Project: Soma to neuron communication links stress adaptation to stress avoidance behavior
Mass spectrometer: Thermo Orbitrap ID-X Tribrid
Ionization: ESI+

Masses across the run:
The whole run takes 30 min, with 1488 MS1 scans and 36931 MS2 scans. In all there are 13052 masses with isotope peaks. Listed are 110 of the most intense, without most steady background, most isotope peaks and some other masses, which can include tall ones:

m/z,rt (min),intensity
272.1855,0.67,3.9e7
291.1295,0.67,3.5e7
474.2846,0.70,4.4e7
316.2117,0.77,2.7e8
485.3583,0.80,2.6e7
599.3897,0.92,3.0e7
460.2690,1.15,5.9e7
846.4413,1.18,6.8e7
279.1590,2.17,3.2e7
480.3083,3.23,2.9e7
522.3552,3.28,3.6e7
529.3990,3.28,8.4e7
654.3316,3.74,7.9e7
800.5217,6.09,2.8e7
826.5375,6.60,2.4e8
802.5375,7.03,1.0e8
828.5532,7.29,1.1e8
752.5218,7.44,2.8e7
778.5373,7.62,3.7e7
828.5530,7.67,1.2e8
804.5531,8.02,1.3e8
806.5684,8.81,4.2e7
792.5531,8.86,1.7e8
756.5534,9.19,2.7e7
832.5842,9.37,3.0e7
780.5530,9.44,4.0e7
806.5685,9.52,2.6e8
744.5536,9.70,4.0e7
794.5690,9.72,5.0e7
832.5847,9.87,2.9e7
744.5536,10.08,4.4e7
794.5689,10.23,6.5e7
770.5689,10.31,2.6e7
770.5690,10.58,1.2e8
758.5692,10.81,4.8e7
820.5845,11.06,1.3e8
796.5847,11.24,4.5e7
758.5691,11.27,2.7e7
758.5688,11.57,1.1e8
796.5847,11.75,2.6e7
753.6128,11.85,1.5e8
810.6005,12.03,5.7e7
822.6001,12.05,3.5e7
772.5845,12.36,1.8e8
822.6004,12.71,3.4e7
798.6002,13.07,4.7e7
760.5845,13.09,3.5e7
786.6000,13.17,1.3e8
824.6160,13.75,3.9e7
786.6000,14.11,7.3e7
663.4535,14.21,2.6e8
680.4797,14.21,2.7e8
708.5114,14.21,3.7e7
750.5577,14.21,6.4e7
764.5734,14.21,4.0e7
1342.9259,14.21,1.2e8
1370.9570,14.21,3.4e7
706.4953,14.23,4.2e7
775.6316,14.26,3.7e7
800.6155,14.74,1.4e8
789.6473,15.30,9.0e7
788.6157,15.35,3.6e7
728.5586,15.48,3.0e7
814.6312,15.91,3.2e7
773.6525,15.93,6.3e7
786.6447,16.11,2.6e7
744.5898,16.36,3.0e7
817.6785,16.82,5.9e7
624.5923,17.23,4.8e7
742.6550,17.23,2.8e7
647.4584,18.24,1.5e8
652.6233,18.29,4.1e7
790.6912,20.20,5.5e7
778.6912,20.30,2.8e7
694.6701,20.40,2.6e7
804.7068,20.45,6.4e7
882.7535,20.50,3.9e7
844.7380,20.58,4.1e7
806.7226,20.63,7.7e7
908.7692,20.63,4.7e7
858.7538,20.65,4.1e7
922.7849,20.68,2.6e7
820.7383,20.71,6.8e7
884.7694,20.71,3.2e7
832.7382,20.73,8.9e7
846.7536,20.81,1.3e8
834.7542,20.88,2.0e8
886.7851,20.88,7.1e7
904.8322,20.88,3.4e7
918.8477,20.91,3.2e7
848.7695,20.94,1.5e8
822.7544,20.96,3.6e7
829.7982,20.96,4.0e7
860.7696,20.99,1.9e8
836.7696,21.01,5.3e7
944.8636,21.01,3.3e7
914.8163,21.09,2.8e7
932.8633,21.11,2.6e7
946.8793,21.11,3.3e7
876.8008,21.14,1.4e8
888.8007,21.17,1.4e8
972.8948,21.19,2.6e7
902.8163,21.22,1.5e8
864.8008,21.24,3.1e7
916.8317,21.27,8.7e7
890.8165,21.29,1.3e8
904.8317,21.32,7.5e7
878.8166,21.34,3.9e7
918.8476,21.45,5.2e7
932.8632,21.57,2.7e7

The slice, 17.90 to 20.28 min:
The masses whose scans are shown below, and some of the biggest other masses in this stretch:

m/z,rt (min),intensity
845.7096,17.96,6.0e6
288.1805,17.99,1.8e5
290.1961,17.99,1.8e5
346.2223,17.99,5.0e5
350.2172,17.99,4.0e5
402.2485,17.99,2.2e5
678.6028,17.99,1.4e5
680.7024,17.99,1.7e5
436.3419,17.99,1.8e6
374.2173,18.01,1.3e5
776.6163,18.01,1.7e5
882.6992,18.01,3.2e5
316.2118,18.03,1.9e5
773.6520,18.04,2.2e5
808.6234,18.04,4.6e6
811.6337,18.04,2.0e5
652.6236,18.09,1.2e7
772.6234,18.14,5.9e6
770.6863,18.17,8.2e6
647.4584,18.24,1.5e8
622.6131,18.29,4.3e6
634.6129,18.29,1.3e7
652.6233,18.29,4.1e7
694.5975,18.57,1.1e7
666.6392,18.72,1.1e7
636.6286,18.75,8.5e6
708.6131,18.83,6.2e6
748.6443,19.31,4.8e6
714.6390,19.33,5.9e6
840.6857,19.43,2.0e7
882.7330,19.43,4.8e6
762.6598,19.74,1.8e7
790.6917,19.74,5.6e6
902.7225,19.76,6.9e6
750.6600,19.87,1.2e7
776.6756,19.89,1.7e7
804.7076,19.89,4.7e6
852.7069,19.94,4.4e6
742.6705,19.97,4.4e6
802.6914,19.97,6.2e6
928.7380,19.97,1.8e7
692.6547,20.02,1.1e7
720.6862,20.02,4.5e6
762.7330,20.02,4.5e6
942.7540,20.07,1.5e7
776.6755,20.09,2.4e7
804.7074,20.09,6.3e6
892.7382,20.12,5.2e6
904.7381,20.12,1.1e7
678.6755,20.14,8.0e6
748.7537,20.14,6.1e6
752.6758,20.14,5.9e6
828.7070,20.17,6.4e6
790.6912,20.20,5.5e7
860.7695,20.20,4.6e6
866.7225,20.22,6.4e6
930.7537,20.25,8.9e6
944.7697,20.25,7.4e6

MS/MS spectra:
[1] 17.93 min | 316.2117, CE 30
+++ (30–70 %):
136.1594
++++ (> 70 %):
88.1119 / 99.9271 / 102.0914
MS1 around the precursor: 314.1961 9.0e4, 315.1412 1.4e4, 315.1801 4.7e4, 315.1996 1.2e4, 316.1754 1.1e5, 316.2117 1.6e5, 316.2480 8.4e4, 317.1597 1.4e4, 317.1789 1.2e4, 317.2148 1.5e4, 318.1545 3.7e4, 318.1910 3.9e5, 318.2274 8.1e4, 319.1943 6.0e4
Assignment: Ion formula probably C16H30NO5+. Estimated probability 0.76. The spectrum may be mixed.
Assigned peaks:
- m/z 88.1119 C5H14N+
- m/z 102.0914 C5H12NO+

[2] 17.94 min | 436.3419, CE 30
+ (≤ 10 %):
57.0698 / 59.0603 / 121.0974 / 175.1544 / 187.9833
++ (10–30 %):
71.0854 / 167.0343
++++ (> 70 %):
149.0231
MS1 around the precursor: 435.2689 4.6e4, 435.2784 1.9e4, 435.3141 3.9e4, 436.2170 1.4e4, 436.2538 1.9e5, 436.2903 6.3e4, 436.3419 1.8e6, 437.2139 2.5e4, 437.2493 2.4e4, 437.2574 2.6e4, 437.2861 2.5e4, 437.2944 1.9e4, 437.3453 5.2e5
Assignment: C26H46NO4+; most likely C26H42O4 as [M+NH4]+. No structure assigned. Estimated probability 0.92. Likely class: Benzene and substituted derivatives.
Assigned peaks:
- m/z 57.0698 C4H9+
- m/z 71.0854 C5H11+
- m/z 149.0231 C8H5O3+
- m/z 167.0343 C8H7O4+
Candidates for C26H42O4 [M+NH4]+, with the chance of each:
- Dinonyl phthalate, CCCCCCCCCOC(=O)c1ccccc1C(=O)OCCCCCCCCC: 11%
- Octyl decyl phthalate, CCCCCCCCCCOC(=O)c1ccccc1C(=O)OCCCCCCCC: 5%
- 1-O-heptyl 2-O-undecyl benzene-1,2-dicarboxylate, CCCCCCCCCCCOC(=O)c1ccccc1C(=O)OCCCCCCC: 4%
- bis(2-ethylheptyl) benzene-1,2-dicarboxylate, CCCCCC(CC)COC(=O)c1ccccc1C(=O)OCC(CC)CCCCC: 3%
- not listed: 77%

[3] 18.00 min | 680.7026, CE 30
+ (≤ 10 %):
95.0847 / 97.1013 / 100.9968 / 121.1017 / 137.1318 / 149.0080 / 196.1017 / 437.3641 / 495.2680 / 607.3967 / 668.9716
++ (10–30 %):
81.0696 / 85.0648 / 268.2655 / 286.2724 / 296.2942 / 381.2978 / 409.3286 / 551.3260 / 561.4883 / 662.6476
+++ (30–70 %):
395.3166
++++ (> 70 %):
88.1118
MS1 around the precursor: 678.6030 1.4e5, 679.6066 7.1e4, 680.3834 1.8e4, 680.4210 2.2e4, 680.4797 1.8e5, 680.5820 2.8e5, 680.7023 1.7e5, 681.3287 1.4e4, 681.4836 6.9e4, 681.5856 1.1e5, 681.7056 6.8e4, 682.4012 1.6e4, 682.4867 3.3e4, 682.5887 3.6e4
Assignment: Fragments with one fitting formula: 137.1318 C10H17+, 97.1013 C7H13+, 88.1118 C5H14N+, 85.0648 C5H9O+, 81.0696 C6H9+. No confident formula. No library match. The spectrum may be mixed.

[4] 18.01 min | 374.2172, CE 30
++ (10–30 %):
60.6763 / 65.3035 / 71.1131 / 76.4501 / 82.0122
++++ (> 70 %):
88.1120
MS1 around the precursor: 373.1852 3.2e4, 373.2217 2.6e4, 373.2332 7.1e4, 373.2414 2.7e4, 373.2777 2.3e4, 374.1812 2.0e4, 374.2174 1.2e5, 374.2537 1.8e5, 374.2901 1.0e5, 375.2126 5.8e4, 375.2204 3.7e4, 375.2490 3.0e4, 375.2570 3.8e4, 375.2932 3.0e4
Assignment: Ion formula probably C18H32NO7+. This scan alone may not settle the call. The spectrum may be mixed.

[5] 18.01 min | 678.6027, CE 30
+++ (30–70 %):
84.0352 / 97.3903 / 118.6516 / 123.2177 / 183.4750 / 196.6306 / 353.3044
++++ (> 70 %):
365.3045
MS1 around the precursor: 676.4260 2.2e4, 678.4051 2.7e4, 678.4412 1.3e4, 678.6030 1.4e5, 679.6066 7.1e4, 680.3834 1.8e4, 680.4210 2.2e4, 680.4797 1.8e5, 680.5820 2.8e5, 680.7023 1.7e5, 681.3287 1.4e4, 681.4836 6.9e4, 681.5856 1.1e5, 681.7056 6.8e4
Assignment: Ion formula probably C42H80NO5+.

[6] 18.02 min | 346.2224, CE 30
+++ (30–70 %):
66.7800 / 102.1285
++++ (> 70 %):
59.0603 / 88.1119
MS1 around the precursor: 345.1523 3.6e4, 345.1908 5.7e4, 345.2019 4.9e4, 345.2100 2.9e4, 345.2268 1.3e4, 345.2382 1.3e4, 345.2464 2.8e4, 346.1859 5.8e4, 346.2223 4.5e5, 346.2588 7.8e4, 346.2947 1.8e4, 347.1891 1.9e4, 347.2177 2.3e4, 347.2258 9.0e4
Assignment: Ion formula probably C17H32NO6+. This scan alone may not settle the call. Estimated probability 0.81.
Assigned peaks:
- m/z 88.1119 C5H14N+
- m/z 102.1285 C6H16N+

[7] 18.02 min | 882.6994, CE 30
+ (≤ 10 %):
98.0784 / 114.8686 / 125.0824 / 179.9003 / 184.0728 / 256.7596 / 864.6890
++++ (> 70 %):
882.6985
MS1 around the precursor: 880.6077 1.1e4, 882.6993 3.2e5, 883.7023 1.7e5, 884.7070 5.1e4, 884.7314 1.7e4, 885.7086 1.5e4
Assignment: Neutral losses: H2O to 864.6890. Fragments with one fitting formula: 125.0824 C5H9N4+. No confident formula. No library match.

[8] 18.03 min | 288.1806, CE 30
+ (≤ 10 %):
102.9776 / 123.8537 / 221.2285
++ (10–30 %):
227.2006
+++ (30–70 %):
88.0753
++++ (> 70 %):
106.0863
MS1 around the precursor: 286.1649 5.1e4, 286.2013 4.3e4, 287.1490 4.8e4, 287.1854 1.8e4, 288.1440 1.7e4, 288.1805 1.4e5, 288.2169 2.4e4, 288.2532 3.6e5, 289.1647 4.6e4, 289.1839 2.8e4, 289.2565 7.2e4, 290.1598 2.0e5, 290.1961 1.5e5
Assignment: Ion formula probably C14H26NO5+. This scan alone may not settle the call. Estimated probability 0.89. The spectrum may be mixed.
Assigned peaks:
- m/z 88.0753 C4H10NO+
- m/z 106.0863 C4H12NO2+ (C10H14O3 lost)

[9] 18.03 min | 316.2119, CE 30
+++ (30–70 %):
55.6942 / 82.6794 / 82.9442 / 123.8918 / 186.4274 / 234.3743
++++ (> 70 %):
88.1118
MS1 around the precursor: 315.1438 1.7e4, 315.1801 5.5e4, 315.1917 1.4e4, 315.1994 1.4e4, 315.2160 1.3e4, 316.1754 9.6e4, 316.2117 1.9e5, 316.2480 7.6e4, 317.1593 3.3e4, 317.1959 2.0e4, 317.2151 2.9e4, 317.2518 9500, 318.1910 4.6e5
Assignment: Ion formula C16H30NO5+; adduct and structure open. This scan alone may not settle the call. Some main peaks are unassigned, so the spectrum may be mixed.

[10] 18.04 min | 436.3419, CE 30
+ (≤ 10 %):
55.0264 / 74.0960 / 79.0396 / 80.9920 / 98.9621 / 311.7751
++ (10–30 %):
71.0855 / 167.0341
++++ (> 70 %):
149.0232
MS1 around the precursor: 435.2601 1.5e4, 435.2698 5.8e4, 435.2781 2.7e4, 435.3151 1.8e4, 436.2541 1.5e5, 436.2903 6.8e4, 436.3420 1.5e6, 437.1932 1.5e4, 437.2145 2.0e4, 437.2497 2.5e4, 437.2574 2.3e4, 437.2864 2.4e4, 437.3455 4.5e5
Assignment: C26H46NO4+; most likely C26H42O4 as [M+NH4]+. No structure assigned. Estimated probability 0.92. Likely class: Benzene and substituted derivatives.
Assigned peaks:
- m/z 71.0855 C5H11+
- m/z 79.0396 C2H7O3+
- m/z 149.0232 C8H5O3+
- m/z 167.0341 C8H7O4+
Candidates for C26H42O4 [M+NH4]+, with the chance of each:
- Dinonyl phthalate, CCCCCCCCCOC(=O)c1ccccc1C(=O)OCCCCCCCCC: 11%
- Octyl decyl phthalate, CCCCCCCCCCOC(=O)c1ccccc1C(=O)OCCCCCCCC: 5%
- 1-O-heptyl 2-O-undecyl benzene-1,2-dicarboxylate, CCCCCCCCCCCOC(=O)c1ccccc1C(=O)OCCCCCCC: 4%
- bis(2-ethylheptyl) benzene-1,2-dicarboxylate, CCCCCC(CC)COC(=O)c1ccccc1C(=O)OCC(CC)CCCCC: 3%
- not listed: 77%

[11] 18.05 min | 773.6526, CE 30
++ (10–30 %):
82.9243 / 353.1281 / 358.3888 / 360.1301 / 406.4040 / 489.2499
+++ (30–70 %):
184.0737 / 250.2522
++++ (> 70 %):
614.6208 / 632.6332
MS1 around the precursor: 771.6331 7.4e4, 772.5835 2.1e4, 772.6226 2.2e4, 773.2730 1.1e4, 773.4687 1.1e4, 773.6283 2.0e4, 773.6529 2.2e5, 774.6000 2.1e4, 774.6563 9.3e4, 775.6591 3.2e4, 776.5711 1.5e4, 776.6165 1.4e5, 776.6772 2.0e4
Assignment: Ion formula C44H90N2O6P+; adduct and structure open. Estimated probability 1.00.
Assigned peaks:
- m/z 184.0737 C5H15NO4P+
- m/z 250.2522 C17H32N+
- m/z 406.4040 C27H52NO+
- m/z 614.6208 C42H80NO+
- m/z 632.6332 C42H82NO2+ (C2H8NO4P lost)

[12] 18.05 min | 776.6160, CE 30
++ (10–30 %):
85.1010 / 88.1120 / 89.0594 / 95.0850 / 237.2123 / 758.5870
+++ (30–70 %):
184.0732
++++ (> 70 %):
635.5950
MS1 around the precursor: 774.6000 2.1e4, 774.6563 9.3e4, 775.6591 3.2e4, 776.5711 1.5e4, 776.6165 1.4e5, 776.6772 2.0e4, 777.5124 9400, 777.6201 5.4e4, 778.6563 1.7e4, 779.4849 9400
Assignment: Ion formula C43H87NO8P+; adduct and structure open. Estimated probability 0.98.
Assigned peaks:
- m/z 85.1010 C6H13+
- m/z 88.1120 C5H14N+
- m/z 95.0850 C7H11+
- m/z 184.0732 C5H15NO4P+
- m/z 635.5950 C41H79O4+ (C2H8NO4P lost)

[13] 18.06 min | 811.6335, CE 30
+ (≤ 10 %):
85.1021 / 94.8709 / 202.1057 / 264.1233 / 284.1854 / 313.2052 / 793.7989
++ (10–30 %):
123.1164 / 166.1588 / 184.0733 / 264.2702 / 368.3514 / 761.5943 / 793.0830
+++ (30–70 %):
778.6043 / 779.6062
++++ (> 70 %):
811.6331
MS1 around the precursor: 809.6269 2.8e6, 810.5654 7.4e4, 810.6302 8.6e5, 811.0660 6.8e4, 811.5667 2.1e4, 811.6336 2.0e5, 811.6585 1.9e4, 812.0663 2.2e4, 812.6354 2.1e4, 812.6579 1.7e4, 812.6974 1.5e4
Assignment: Neutral losses: CH4O to 779.6062. Fragments with one fitting formula: 166.1588 C11H20N+, 123.1164 C9H15+. No confident formula. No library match.

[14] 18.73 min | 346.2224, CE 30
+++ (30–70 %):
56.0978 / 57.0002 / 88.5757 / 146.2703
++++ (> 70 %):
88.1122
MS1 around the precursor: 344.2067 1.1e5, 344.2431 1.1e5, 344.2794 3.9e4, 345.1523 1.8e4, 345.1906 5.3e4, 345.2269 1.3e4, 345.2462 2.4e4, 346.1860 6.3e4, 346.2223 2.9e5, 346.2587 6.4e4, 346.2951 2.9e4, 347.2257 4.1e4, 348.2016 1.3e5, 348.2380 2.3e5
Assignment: Ion formula probably C17H32NO6+. This scan alone may not settle the call. Some main peaks are unassigned, so the spectrum may be mixed.

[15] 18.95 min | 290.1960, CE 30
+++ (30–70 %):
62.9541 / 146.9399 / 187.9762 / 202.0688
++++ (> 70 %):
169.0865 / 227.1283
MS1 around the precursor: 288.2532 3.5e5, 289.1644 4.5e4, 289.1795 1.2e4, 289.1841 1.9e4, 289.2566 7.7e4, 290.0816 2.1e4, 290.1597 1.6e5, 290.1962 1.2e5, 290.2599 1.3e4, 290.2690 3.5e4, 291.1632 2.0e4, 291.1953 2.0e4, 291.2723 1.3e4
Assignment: Ion formula probably C14H28NO5+. This scan alone may not settle the call. Some main peaks are unassigned, so the spectrum may be mixed. The spectrum may be mixed.

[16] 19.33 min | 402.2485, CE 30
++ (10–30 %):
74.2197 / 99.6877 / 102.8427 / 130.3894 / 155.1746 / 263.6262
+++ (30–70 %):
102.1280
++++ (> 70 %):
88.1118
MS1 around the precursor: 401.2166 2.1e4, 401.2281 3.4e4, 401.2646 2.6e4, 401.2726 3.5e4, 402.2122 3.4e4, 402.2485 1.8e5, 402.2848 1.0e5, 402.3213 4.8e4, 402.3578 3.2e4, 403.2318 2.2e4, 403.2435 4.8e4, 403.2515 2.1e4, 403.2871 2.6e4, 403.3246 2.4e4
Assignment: Ion formula probably C20H36NO7+. This ion alone may not settle the call. Estimated probability 0.80. The spectrum may be mixed.
Assigned peaks:
- m/z 88.1118 C5H14N+
- m/z 102.1280 C6H16N+

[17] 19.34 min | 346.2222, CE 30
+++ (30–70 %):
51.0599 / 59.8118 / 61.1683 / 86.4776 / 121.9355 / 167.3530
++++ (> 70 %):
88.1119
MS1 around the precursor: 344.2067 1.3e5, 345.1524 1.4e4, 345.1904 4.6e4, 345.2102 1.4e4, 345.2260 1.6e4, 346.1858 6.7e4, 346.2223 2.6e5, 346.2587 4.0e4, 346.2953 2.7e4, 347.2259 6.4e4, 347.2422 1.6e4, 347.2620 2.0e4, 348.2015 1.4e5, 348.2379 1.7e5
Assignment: Ion formula probably C17H32NO6+. This scan alone may not settle the call. Some main peaks are unassigned, so the spectrum may be mixed.

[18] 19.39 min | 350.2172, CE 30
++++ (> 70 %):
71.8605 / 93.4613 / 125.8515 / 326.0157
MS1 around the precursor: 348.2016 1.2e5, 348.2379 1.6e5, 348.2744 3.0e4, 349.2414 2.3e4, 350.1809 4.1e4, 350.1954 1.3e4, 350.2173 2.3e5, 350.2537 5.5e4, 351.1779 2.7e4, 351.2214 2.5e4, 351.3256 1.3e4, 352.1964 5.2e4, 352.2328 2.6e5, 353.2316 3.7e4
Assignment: Ion formula probably C16H32NO7+. This ion alone may not settle the call. Some main peaks are unassigned, so the spectrum may be mixed.

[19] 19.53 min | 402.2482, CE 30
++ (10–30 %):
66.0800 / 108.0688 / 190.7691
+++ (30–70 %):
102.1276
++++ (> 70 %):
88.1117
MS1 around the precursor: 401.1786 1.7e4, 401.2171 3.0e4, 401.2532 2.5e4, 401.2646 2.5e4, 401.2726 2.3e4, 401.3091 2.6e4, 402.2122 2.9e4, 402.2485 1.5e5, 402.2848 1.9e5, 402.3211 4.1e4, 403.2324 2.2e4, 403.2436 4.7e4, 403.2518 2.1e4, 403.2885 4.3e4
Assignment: Ion formula probably C20H36NO7+. This ion alone may not settle the call. Estimated probability 0.72. The spectrum may be mixed.
Assigned peaks:
- m/z 88.1117 C5H14N+
- m/z 102.1276 C6H16N+

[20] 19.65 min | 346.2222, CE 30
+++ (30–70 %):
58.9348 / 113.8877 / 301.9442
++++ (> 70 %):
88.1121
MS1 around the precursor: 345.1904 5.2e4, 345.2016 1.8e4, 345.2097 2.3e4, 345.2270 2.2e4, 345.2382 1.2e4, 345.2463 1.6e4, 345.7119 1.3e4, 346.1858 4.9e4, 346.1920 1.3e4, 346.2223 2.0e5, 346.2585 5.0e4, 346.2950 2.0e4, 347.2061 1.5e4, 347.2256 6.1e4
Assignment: Ion formula probably C17H32NO6+. This scan alone may not settle the call. Some main peaks are unassigned, so the spectrum may be mixed.

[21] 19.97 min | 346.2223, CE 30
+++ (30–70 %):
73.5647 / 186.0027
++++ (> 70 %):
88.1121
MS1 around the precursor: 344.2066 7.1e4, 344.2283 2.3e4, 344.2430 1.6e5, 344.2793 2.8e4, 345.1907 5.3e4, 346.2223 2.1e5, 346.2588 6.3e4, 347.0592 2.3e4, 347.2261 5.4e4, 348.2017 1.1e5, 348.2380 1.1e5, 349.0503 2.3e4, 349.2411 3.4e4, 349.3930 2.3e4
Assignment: Ion formula probably C17H32NO6+. This scan alone may not settle the call. Estimated probability 0.88.
Assigned peaks:
- m/z 88.1121 C5H14N+
Candidates for C17H28O6 [M+NH4]+, with the chance of each:
- CCCCCCCCCCC(C(=O)O)C1(C(=O)O)CCC(=O)O1: 21%
- not listed: 79%

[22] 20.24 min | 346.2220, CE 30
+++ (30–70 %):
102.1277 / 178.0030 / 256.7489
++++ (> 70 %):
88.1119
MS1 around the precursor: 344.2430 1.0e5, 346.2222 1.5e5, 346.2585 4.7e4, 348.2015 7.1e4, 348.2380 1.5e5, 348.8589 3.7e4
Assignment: Ion formula probably C17H32NO6+. This scan alone may not settle the call. Estimated probability 0.89.
Assigned peaks:
- m/z 88.1119 C5H14N+
- m/z 102.1277 C6H16N+

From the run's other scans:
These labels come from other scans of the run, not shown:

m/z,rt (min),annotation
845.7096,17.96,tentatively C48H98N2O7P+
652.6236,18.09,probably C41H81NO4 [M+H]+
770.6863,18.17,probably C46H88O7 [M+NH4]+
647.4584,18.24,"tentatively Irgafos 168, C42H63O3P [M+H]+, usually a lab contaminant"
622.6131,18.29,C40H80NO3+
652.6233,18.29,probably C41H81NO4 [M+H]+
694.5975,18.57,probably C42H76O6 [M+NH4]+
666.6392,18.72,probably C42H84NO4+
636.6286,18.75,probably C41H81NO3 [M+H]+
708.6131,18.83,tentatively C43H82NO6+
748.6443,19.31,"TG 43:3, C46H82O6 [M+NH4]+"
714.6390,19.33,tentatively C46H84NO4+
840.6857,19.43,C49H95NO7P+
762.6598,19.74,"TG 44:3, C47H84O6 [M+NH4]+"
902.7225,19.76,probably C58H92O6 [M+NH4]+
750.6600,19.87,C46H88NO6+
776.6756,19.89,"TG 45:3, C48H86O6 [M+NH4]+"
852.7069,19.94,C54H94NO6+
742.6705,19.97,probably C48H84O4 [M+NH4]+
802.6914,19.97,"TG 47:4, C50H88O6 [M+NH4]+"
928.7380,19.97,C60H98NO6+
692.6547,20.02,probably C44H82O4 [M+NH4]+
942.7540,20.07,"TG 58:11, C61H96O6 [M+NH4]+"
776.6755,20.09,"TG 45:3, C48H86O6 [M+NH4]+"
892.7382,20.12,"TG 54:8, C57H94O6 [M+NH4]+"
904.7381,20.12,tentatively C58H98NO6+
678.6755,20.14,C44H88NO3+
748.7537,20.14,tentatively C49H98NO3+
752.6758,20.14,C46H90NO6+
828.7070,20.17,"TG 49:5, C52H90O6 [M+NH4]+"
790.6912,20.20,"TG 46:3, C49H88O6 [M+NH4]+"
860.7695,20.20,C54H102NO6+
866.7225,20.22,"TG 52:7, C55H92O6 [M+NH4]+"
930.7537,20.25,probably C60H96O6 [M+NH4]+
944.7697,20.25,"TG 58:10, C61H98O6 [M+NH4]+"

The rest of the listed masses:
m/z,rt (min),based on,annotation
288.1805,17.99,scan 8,tentatively C14H26NO5+ (the spectrum may be mixed)
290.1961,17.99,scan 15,tentatively C14H28NO5+ (the spectrum may be mixed)
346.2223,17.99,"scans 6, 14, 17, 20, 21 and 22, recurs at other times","tentatively C17H32NO6+ (perhaps background, or a peak's tail)"
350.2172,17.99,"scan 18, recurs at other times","tentatively C16H32NO7+ (the spectrum may be mixed) (perhaps background, or a peak's tail)"
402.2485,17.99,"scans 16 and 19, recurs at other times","tentatively C20H36NO7+ (the spectrum may be mixed) (perhaps background, or a peak's tail)"
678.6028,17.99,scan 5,tentatively C42H80NO5+
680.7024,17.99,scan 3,unknown
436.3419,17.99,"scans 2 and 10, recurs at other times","probably C26H42O4 [M+NH4]+ (perhaps background, or a peak's tail)"
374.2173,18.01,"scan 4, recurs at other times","tentatively C18H32NO7+ (the spectrum may be mixed) (perhaps background, or a peak's tail)"
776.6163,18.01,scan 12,C43H87NO8P+
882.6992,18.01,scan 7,unknown
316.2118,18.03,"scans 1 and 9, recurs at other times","tentatively C16H30NO5+ (the spectrum may be mixed) (perhaps background, or a peak's tail)"
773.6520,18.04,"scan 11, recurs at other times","C44H90N2O6P+ (perhaps background, or a peak's tail)"
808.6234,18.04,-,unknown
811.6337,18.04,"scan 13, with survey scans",probably an isotope peak of 808.6234
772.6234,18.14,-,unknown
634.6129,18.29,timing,probably [M+H-H2O]+ of the molecule that gives 652.6233 (C41H81NO4)
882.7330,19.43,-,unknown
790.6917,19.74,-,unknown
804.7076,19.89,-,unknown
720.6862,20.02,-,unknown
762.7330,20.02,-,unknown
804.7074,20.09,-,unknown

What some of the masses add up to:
- At 18.29 min, 2 masses probably come from one molecule, C41H81NO4: 652.6233 [M+H]+ and 634.6129 [M+H-H2O]+.